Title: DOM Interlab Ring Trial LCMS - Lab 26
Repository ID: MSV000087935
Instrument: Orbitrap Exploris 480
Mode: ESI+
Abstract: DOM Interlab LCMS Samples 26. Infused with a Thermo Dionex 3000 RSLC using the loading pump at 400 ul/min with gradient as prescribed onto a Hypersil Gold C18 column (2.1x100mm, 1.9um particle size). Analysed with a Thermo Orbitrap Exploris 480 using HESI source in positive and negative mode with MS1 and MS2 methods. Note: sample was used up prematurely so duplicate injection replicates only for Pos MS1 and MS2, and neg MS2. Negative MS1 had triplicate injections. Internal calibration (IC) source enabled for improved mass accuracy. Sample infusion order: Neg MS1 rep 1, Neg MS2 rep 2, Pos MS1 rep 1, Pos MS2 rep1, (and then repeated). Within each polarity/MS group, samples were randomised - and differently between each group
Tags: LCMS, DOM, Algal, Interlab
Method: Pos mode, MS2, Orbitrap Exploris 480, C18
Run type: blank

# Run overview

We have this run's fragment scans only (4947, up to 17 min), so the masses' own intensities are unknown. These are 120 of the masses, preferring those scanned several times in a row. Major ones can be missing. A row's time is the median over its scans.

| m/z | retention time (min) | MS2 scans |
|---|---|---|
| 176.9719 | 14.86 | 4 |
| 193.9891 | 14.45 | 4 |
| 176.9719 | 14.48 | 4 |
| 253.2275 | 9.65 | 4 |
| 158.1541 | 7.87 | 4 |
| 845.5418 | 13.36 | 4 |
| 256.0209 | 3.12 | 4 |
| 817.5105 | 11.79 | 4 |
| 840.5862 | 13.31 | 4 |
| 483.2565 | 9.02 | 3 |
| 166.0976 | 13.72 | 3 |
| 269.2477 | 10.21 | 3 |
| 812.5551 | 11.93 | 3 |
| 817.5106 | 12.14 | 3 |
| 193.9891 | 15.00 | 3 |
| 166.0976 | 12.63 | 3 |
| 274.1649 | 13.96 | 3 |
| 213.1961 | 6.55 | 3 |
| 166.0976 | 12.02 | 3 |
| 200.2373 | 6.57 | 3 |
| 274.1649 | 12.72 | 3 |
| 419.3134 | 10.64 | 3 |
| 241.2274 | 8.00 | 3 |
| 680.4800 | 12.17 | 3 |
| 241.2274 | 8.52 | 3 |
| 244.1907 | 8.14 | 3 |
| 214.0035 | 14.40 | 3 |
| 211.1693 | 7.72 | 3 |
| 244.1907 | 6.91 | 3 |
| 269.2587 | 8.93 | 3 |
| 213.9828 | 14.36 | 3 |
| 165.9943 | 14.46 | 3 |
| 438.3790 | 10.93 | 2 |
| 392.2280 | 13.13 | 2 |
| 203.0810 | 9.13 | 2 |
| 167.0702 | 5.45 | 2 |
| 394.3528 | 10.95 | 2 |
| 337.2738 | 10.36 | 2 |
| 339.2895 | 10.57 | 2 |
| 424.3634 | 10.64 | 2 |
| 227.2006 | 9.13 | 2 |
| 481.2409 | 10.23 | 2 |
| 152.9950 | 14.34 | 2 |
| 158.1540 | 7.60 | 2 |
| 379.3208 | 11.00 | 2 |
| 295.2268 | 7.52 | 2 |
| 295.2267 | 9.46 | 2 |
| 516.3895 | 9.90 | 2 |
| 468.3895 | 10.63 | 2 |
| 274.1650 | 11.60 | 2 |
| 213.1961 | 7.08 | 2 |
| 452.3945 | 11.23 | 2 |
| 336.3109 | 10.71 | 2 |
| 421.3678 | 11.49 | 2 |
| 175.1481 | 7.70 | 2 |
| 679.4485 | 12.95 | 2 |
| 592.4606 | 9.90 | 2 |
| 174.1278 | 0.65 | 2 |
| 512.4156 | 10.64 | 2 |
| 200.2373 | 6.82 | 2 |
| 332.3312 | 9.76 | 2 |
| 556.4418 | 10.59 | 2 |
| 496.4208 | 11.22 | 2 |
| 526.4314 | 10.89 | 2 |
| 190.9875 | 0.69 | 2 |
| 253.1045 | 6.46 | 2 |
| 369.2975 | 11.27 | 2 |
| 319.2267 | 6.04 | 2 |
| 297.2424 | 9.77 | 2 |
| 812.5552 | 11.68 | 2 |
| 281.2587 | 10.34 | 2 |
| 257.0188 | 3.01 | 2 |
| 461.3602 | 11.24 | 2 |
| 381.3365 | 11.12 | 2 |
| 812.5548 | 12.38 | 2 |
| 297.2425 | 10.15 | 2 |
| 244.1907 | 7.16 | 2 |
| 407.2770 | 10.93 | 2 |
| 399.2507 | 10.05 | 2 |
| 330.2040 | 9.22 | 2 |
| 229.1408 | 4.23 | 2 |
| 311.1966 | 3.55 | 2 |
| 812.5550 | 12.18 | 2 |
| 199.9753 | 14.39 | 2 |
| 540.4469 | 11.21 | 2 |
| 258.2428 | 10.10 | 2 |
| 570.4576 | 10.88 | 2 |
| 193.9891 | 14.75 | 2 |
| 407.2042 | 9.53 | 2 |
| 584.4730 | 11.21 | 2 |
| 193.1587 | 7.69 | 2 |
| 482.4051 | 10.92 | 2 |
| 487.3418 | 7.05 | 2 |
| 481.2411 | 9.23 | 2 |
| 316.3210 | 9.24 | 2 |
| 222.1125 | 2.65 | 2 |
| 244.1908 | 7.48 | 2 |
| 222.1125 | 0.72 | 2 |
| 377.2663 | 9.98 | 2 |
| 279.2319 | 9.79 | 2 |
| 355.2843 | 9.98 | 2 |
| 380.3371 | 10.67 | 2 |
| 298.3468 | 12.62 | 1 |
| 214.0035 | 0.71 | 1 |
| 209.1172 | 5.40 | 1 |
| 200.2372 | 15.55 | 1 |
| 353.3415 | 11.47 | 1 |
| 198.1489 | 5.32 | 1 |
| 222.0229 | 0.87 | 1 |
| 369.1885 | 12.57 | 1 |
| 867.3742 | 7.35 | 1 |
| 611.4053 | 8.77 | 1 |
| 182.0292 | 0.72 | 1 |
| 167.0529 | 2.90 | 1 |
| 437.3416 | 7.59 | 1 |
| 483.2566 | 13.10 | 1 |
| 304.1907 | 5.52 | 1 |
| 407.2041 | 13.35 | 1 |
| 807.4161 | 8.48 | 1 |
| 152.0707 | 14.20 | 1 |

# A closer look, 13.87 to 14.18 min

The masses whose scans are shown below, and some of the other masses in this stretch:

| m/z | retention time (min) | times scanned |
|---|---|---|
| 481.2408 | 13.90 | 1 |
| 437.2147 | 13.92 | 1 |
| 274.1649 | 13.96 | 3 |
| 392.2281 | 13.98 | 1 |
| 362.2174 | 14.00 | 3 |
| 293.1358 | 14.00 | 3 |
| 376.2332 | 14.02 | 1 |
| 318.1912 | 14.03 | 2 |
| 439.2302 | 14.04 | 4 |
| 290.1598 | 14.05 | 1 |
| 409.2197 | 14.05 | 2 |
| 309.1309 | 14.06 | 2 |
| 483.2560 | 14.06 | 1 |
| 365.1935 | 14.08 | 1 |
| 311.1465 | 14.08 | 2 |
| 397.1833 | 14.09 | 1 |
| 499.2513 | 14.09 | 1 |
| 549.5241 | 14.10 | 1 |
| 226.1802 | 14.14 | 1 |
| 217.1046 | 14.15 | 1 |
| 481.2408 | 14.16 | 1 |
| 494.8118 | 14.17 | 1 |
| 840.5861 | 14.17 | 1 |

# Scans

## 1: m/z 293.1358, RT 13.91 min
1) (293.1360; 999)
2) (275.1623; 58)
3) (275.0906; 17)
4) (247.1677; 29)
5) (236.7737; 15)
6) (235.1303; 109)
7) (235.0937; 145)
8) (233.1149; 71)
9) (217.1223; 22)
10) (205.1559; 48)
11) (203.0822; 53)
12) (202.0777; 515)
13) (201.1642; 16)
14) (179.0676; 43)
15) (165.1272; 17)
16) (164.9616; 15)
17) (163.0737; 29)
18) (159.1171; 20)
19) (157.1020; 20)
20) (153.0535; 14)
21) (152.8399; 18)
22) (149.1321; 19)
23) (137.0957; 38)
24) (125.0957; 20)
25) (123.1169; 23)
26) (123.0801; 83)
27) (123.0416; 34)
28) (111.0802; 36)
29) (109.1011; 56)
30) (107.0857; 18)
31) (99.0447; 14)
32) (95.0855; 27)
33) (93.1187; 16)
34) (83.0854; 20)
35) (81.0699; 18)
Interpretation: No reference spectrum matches. No formula scored well. Losses from the precursor: C2H4O2 to 233.1149. Small ions: 137.0957 C9H13O+, 111.0802 C7H11O+, 109.1011 C8H13+, 95.0855 C7H11+.

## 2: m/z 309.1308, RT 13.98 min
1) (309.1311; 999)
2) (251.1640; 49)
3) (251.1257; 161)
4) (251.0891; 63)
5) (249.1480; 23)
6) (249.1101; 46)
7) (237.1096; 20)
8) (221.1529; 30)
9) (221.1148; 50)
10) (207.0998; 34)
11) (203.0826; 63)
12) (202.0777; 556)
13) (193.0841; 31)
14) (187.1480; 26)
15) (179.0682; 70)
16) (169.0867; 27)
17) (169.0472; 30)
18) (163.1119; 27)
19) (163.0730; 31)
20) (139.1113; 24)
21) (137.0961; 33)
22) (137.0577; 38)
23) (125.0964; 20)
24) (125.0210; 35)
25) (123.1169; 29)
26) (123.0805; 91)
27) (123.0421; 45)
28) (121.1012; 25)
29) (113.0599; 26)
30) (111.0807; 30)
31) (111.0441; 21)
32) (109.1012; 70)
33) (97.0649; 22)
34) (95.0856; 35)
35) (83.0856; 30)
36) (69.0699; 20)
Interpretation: Tentative composition C14H22NaO6+.

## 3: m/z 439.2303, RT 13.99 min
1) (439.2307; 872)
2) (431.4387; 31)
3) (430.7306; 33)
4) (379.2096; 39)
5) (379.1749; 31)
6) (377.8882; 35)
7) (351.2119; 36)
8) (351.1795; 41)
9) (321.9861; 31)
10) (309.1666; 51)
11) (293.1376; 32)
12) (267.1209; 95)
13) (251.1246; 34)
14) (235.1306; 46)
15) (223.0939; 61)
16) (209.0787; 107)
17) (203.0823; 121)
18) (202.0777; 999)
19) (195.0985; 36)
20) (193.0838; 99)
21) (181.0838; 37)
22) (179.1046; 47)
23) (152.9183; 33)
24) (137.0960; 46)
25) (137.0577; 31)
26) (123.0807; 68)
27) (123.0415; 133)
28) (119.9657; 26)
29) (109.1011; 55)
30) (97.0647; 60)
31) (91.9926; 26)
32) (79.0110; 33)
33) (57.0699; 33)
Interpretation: Tentative composition C21H36NaO8+. (p = 0.75)

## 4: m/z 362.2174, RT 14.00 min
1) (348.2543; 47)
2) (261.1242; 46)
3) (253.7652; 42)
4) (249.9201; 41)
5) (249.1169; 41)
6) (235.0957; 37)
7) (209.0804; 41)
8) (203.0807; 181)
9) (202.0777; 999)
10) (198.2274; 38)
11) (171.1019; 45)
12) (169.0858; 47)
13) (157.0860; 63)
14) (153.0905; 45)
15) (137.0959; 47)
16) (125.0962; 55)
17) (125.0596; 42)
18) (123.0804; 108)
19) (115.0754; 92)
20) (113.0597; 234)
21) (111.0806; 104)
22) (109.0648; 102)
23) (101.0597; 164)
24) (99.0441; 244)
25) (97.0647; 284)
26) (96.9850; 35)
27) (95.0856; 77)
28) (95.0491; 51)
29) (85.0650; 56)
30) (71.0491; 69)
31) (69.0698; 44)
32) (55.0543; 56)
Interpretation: Likely formula C17H28O7 ([M+NH4]+, ion C17H32NO7+). This ion alone may not settle the call. (p = 0.83)

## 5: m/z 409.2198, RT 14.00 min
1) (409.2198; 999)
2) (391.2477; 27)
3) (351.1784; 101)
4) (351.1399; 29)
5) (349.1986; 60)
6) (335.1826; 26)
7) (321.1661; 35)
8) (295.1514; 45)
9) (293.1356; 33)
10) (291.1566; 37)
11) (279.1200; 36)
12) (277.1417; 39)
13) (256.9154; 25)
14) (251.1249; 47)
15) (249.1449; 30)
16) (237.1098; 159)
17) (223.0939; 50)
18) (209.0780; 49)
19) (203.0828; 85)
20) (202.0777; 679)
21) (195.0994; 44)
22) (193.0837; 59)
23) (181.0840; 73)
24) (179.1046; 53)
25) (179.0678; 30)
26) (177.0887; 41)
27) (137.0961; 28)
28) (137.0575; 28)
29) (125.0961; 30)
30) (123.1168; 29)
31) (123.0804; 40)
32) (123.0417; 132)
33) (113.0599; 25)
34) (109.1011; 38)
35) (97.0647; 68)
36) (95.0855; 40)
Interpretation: Likely formula C20H34O7 ([M+Na]+, ion C20H34NaO7+).

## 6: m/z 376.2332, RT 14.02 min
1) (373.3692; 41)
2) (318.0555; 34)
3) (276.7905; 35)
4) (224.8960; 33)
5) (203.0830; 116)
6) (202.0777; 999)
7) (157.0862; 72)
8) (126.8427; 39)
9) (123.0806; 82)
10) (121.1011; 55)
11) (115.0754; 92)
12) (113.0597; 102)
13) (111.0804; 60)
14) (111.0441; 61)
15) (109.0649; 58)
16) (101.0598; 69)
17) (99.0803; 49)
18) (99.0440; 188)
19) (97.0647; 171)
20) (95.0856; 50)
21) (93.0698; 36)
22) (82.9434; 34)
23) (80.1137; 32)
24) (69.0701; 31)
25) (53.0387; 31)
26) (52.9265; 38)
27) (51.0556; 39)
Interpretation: Tentative composition C18H34NO7+. This ion alone may not settle the call.

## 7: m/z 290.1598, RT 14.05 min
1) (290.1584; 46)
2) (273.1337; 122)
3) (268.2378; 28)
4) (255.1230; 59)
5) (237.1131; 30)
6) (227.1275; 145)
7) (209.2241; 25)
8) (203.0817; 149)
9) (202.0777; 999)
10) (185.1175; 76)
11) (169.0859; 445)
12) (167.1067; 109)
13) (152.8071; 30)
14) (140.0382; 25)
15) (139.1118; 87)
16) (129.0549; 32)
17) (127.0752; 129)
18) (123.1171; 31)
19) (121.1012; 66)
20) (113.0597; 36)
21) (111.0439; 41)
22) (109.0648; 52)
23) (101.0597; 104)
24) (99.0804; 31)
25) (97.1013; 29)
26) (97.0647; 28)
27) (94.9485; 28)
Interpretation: Tentative composition C13H24NO6+.

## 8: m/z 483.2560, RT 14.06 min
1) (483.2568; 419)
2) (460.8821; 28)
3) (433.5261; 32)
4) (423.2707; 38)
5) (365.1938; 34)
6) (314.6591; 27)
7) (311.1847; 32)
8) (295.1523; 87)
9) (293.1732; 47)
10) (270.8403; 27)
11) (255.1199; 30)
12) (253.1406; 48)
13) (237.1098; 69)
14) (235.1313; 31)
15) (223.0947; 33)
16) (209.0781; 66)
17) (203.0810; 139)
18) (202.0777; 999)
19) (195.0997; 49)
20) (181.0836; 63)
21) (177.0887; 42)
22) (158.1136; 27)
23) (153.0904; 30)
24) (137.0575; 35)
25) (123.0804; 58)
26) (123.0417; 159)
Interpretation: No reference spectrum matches. No formula scored well.

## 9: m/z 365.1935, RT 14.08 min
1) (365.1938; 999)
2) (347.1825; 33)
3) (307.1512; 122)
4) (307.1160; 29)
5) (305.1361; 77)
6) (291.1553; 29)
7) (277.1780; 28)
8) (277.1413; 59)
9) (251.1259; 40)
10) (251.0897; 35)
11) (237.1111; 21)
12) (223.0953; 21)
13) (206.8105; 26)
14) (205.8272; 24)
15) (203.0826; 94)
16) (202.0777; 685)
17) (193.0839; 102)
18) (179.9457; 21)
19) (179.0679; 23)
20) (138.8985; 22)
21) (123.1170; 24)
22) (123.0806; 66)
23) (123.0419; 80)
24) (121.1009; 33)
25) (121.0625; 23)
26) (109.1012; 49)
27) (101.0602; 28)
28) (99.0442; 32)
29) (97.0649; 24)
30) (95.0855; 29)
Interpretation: Tentative composition C18H30NaO6+. Possibly formed in the source.

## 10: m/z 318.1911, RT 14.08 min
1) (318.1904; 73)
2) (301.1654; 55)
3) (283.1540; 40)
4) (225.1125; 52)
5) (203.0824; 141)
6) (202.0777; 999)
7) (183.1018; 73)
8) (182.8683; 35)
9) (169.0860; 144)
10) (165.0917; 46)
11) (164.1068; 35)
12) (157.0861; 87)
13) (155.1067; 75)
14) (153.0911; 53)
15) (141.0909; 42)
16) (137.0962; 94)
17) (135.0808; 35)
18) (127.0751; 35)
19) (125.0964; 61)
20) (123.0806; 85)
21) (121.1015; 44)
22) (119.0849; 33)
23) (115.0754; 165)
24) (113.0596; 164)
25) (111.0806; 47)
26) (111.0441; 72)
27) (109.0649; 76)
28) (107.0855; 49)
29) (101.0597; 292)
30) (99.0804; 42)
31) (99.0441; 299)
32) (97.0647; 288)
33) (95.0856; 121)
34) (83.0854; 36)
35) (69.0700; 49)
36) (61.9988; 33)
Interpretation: Tentative composition C15H28NO6+. The call may need more than this one scan. (p = 0.81)

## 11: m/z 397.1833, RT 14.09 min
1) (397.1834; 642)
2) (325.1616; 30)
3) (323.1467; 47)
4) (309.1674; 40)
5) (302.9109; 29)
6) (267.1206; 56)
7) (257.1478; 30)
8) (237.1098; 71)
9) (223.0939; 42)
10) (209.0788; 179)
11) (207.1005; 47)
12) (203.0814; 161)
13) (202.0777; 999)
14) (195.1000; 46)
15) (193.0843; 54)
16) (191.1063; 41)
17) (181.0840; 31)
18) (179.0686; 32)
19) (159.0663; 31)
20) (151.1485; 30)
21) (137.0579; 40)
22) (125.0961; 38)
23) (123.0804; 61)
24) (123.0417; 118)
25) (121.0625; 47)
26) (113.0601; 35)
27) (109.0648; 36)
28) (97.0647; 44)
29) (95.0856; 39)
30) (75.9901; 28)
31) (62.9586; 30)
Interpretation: Tentative composition C18H30NaO8+. (p = 0.75)

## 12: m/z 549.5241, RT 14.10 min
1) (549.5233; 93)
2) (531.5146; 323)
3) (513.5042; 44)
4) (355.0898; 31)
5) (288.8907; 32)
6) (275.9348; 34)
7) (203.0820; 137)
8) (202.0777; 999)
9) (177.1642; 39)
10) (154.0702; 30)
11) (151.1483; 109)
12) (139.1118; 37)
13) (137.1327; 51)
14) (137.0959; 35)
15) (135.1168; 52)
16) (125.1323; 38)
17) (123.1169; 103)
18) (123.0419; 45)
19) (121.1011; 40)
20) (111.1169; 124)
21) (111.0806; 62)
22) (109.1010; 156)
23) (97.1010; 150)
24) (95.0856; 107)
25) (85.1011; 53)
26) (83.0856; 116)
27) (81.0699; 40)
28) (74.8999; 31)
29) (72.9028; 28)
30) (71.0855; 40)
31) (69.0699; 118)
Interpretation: Tentative composition C36H69O3+. This ion alone may not settle the call. (p = 0.67)

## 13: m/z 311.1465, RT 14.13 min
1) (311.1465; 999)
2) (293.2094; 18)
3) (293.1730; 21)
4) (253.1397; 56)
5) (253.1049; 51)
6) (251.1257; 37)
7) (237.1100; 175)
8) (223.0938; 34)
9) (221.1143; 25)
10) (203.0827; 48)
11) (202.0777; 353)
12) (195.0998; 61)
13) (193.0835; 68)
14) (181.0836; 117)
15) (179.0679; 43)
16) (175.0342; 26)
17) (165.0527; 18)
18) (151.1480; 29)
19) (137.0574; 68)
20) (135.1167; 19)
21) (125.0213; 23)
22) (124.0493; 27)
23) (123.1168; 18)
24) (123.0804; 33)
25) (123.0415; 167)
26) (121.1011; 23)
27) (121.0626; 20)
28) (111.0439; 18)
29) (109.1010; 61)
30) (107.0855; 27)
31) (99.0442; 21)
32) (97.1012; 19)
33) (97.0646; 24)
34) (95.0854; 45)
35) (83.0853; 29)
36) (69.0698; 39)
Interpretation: Tentative composition C14H24NaO6+. (p = 0.65)

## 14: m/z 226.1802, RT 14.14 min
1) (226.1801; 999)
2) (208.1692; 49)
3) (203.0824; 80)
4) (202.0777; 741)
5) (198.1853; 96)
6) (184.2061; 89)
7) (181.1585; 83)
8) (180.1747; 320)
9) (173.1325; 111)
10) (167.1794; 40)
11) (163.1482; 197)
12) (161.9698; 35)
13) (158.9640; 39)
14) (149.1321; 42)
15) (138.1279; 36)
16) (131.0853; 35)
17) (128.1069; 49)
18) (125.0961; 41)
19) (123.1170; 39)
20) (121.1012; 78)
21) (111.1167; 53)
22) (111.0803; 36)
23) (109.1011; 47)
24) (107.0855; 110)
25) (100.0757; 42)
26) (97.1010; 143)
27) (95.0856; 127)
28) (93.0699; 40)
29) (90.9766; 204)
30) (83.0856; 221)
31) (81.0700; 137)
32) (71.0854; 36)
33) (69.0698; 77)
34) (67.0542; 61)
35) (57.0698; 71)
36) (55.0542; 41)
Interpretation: Composition C13H24NO2+; not identified further. (p = 0.99)

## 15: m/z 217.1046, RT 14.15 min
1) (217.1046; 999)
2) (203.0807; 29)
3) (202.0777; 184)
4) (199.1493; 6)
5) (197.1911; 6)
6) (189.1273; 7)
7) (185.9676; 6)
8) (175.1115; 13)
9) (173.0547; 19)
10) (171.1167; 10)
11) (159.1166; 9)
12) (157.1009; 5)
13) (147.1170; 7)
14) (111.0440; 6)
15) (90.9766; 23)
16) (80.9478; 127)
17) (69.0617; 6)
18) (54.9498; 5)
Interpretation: Likely inorganic or metal-containing ion. A better scan would help confirm this. (p = 0.78)

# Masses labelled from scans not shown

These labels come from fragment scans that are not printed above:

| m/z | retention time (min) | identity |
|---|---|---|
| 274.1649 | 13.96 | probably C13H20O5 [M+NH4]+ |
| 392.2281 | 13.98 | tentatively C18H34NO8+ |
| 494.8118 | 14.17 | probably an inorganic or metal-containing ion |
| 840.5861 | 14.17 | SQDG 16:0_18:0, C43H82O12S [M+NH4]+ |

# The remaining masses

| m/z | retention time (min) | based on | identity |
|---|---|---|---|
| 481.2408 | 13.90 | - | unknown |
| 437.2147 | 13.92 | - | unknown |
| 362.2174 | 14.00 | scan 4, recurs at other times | probably C17H28O7 [M+NH4]+ (perhaps background, or a peak's tail) |
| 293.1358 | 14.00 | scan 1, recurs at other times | unknown (perhaps background, or a peak's tail) |
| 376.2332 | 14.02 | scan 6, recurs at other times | tentatively C18H34NO7+ (perhaps background, or a peak's tail) |
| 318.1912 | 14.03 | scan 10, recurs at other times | tentatively C15H28NO6+ (perhaps background, or a peak's tail) |
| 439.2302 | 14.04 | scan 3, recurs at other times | tentatively C21H36NaO8+ (perhaps background, or a peak's tail) |
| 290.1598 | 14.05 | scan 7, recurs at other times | tentatively C13H24NO6+ (perhaps background, or a peak's tail) |
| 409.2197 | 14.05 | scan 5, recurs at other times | probably C20H34O7 [M+Na]+ (perhaps background, or a peak's tail) |
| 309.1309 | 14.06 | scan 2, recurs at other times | tentatively C14H22NaO6+ (perhaps background, or a peak's tail) |
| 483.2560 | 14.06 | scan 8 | unknown |
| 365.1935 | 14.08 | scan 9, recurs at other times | tentatively C18H30NaO6+ (perhaps background, or a peak's tail) |
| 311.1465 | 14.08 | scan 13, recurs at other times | tentatively C14H24NaO6+ (perhaps background, or a peak's tail) |
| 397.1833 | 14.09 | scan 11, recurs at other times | tentatively C18H30NaO8+ (perhaps background, or a peak's tail) |
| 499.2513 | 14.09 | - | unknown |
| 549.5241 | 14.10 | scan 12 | tentatively C36H69O3+ |
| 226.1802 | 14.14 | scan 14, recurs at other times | C13H24NO2+ (perhaps background, or a peak's tail) |
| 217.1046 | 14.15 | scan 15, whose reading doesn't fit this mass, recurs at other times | unknown (perhaps background, or a peak's tail) |
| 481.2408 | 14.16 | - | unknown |